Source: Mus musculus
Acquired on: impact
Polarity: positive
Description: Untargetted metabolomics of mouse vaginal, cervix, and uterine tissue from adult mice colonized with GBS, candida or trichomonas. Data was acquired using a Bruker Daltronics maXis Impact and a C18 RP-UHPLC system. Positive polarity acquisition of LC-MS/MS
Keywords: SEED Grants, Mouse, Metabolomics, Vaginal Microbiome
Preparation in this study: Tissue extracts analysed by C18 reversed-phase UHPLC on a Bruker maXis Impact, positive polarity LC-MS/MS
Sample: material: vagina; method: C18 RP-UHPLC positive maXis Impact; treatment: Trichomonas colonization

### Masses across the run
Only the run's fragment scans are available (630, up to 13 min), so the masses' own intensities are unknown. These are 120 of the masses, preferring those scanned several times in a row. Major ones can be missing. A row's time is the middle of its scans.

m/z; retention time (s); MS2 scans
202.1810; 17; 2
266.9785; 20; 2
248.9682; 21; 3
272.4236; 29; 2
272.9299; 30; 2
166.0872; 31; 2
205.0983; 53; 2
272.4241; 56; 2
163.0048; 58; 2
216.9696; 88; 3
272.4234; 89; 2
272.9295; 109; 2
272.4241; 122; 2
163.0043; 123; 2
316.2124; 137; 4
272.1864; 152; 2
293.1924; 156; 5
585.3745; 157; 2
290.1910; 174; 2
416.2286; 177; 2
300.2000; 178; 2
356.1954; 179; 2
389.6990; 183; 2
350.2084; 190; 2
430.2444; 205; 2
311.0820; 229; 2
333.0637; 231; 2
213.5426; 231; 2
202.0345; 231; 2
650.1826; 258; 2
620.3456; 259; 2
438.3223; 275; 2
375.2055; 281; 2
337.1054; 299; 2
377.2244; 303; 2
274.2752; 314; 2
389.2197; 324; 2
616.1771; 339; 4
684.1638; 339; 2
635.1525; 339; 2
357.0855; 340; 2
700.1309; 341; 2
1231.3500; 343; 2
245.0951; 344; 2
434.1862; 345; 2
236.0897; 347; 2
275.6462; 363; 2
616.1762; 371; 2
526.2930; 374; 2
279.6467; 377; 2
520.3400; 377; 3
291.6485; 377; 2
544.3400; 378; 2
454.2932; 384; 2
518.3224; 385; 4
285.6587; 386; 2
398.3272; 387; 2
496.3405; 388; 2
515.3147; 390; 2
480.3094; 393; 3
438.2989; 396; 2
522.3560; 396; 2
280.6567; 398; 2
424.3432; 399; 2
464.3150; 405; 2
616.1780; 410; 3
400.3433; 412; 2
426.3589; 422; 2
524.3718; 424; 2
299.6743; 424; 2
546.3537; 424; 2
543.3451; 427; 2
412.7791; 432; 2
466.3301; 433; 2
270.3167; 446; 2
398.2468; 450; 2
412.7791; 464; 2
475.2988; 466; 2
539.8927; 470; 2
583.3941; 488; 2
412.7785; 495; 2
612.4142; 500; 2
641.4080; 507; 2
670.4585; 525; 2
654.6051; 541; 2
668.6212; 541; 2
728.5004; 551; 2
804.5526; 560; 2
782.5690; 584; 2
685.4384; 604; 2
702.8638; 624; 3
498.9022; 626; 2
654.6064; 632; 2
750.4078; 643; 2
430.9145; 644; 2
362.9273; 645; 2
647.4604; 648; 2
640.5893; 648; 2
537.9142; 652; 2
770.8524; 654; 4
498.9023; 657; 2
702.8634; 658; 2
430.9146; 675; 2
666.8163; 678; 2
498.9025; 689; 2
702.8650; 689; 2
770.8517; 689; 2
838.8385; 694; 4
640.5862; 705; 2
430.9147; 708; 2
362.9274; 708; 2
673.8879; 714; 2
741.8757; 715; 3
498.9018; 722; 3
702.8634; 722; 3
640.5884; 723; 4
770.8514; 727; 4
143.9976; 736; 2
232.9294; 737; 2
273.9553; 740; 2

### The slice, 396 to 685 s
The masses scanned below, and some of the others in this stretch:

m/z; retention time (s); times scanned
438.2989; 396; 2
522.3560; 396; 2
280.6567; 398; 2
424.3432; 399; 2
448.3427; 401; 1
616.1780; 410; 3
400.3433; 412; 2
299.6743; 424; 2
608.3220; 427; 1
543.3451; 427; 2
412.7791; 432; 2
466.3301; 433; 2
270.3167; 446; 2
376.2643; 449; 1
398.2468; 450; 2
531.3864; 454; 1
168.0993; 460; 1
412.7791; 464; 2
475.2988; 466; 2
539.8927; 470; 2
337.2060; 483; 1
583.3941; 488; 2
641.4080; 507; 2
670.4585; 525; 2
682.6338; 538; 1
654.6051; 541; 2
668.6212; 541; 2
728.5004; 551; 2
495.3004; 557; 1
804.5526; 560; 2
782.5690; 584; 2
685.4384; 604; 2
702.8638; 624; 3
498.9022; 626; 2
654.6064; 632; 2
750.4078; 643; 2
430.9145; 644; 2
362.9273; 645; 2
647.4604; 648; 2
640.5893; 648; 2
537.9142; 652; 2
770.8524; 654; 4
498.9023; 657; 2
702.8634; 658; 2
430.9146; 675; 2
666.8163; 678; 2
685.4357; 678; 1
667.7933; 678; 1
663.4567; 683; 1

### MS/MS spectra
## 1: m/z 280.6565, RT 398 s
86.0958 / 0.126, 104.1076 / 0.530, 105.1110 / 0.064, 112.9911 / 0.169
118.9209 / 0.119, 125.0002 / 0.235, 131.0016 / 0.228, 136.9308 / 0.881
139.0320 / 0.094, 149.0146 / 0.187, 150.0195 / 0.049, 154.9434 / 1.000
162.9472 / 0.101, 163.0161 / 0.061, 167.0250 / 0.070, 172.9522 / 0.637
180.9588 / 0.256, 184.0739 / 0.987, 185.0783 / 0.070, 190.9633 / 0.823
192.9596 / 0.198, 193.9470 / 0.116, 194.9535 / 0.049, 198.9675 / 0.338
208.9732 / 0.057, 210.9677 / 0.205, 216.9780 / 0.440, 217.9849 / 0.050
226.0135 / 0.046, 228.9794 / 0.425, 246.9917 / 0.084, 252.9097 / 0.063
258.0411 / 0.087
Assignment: Reads as inorganic or metal-containing ion. This scan alone may not settle the call.

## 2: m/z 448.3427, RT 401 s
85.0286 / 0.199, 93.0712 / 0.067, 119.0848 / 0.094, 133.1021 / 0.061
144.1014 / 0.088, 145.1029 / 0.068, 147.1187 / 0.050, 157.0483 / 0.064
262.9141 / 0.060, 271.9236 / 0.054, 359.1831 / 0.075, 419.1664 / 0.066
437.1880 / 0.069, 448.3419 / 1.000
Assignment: Ion formula probably C27H46NO4+.

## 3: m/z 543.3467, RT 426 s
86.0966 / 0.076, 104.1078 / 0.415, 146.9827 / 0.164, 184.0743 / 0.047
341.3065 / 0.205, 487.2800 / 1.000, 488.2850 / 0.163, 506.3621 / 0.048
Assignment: No annotation.

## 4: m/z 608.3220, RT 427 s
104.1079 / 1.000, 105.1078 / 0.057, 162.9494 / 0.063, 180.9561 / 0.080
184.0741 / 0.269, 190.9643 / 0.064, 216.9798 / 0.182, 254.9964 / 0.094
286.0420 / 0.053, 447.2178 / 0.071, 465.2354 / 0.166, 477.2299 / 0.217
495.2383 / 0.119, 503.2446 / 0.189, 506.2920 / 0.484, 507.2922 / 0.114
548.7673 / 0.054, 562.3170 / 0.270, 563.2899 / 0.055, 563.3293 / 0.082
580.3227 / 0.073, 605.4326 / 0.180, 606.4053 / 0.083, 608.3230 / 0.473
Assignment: Losses from the precursor: CH2O2 to 562.3170.

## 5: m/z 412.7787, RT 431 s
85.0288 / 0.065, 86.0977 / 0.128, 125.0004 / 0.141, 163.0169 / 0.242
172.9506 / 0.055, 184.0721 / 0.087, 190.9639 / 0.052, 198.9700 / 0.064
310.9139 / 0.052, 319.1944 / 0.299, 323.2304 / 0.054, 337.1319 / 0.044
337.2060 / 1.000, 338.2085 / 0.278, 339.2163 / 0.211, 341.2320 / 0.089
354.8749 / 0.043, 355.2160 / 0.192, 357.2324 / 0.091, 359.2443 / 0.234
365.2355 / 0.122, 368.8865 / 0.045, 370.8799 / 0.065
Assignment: Not annotated.

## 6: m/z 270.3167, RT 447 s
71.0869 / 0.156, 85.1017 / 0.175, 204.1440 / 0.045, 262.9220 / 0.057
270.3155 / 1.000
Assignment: Ion formula C18H40N+; adduct and structure open.

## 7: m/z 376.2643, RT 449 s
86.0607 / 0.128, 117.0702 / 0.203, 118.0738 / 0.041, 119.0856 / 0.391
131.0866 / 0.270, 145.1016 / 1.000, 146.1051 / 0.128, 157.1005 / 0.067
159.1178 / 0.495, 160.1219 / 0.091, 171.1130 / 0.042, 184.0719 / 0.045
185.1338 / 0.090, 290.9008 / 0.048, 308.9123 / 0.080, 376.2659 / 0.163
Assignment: Likely formula C26H33NO ([M+H]+, ion C26H34NO+).
Peak assignments: 86.0607 C4H8NO+; 117.0702 C9H9+; 119.0856 C9H11+; 131.0866 C10H11+; 145.1016 C11H13+; 159.1178 C12H15+; 185.1338 C14H17+; 376.2659 precursor

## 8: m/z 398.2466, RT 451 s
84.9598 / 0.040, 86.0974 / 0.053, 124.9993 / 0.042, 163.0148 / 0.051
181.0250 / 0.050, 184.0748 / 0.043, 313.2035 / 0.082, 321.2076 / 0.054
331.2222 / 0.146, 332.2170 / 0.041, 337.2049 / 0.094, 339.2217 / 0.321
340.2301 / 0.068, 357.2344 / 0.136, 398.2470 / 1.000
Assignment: Appears at about the same time as scan 7, and the two masses fit one molecule, C26H33NO, as [M+H]+ there and [M+Na]+ here. That would make the ion C26H33NNaO+.

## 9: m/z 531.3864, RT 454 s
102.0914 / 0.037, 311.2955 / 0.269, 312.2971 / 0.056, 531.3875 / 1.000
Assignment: Ion formula probably C27H56NaO8+. Likely class: Organooxygen compounds. Another ion of the same compound would help confirm this.
Peak assignments: 311.2955 C20H39O2+; 531.3875 precursor

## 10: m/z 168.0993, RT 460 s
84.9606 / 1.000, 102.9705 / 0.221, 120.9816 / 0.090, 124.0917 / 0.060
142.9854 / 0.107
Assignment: Reads as inorganic or metal-containing ion.

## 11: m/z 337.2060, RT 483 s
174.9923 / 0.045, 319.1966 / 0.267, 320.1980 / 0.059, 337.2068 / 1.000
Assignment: Ion formula probably C19H30ClN2O+. This scan alone may not settle the call.
Peak assignments: 319.1966 C19H28ClN2+; 337.2068 precursor
Candidates for C19H29ClN2O [M+H]+, with the chance of each: CN1CCN(CC(c2cccc(Cl)c2)C2(O)CCCCC2)CC1 (0.33); other (0.67)

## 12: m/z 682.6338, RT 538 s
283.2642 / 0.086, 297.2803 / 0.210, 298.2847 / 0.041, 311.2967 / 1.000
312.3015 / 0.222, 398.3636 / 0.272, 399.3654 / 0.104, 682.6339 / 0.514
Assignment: Ion formula probably C42H84NO5+.
Peak assignments: 283.2642 C18H35O2+; 297.2803 C19H37O2+; 311.2967 C20H39O2+; 398.3636 C24H48NO3+; 682.6339 precursor

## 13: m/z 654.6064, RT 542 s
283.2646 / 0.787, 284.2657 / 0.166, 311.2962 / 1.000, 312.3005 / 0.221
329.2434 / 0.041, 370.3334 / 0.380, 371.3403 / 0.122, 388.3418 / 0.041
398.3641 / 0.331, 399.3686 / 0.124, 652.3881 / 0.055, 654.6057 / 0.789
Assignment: Likely formula C40H79NO5 ([M+H]+, ion C40H80NO5+). Likely class: Fatty Acyls.
Peak assignments: 283.2646 C18H35O2+; 311.2962 C20H39O2+; 370.3334 C22H44NO3+; 388.3418 C22H46NO4+; 398.3641 C24H48NO3+; 654.6057 precursor
Candidates for C40H79NO5 [M+H]+, with the chance of each: CCCCCCCCCCCCCCCCCC(=O)OCCN(CCO)CCOC(=O)CCCCCCCCCCCCCCC (in silico) (0.22); other (0.78)

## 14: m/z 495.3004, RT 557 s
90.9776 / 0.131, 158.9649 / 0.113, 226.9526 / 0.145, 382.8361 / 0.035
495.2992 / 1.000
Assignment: Ion formula C29H45NaO3P+; adduct and structure open. Another ion of the same compound would help confirm this.

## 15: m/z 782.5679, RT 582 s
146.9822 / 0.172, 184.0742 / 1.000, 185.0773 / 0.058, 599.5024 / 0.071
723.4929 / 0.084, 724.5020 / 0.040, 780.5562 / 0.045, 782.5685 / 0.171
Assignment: Ion formula probably C42H82NNaO8P+.
Peak assignments: 146.9822 C2H5NaO4P+; 723.4929 C39H73NaO8P+; 782.5685 precursor

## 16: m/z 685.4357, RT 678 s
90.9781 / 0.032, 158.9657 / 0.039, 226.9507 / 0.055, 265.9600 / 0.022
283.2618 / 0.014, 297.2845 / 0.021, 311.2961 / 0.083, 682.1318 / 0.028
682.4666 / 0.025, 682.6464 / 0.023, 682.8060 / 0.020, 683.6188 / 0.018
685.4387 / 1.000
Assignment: Ion formula C42H63NaO4P+; adduct and structure open. Another ion of the same compound would help confirm this.

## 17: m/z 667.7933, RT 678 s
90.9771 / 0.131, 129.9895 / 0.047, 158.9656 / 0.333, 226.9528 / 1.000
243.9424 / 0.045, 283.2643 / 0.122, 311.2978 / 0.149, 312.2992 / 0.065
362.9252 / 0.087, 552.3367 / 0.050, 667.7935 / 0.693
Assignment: Reads as inorganic or metal-containing ion.

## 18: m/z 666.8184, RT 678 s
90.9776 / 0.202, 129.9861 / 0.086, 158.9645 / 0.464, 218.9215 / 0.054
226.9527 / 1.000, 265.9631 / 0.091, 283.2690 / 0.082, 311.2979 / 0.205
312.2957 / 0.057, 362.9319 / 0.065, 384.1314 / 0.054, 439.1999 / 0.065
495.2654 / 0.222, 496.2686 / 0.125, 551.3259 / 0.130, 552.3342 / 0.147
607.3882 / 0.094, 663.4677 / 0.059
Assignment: Reads as inorganic or metal-containing ion. This scan alone may not settle the call.

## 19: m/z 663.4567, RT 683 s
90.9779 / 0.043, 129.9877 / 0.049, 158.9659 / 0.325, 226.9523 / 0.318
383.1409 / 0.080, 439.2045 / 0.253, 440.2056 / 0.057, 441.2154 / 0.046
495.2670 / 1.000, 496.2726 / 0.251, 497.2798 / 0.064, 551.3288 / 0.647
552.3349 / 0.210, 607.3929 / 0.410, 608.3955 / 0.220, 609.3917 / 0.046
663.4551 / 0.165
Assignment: [M+H]+, C42H63O4P, CC(C)(C)c1ccc(OP(=O)(Oc2ccc(C(C)(C)C)cc2C(C)(C)C)Oc2ccc(C(C)(C)C)cc2C(C)(C)C)c(C(C)(C)C)c1, Tris(2,4-di-tert-butylphenyl)phosphate [level 2].
Peak assignments: 383.1409 C22H24O4P+; 439.2045 C26H32O4P+; 495.2670 C30H40O4P+; 551.3288 C34H48O4P+; 607.3929 C38H56O4P+; 663.4551 precursor

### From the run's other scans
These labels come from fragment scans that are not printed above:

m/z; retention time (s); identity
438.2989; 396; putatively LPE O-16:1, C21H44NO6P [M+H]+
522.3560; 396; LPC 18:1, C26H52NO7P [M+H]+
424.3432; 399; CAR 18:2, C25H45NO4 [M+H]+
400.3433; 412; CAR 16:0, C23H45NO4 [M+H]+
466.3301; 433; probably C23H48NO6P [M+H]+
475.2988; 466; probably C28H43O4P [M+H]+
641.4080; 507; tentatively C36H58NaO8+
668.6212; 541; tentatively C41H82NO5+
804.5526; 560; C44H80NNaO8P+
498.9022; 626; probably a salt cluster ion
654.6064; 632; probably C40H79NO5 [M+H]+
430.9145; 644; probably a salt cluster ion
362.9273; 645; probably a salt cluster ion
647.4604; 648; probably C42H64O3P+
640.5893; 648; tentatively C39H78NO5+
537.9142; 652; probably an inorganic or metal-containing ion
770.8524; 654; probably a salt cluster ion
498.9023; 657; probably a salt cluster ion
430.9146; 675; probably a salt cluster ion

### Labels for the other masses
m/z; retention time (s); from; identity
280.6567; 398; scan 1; probably an inorganic or metal-containing ion
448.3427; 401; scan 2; tentatively C27H46NO4+
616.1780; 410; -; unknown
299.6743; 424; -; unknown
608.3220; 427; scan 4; unknown
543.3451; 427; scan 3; unknown
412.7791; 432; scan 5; unknown
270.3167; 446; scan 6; probably C18H40N+
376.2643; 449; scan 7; probably C26H33NO [M+H]+
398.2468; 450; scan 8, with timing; probably [M+Na]+ of the molecule that gives 376.2643 (C26H33NO)
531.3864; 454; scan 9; tentatively C27H56NaO8+
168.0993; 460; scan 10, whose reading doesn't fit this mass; unknown
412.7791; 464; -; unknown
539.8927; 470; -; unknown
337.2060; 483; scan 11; tentatively C19H30ClN2O+
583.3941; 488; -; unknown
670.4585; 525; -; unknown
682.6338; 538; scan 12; tentatively C42H84NO5+
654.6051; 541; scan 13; probably C40H79NO5 [M+H]+
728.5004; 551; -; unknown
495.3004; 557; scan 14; probably C29H45NaO3P+
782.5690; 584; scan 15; tentatively C42H82NNaO8P+
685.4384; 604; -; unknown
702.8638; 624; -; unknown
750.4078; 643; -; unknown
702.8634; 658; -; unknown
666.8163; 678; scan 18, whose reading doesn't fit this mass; unknown
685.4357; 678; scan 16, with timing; probably [M+Na]+ of the molecule that gives 663.4567 (putatively Tris(2,4-di-tert-butylphenyl)phosphate), usually a lab contaminant
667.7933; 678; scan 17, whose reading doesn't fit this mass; unknown
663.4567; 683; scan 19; putatively Tris(2,4-di-tert-butylphenyl)phosphate, C42H63O4P [M+H]+, usually a lab contaminant

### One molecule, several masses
- At 449 s, 2 masses probably come from one molecule, C26H33NO: 376.2643 [M+H]+ and 398.2468 [M+Na]+.
- At 683 s, 2 masses probably come from one molecule, putatively Tris(2,4-di-tert-butylphenyl)phosphate (C42H63O4P), usually a lab contaminant: 663.4567 [M+H]+ and 685.4357 [M+Na]+.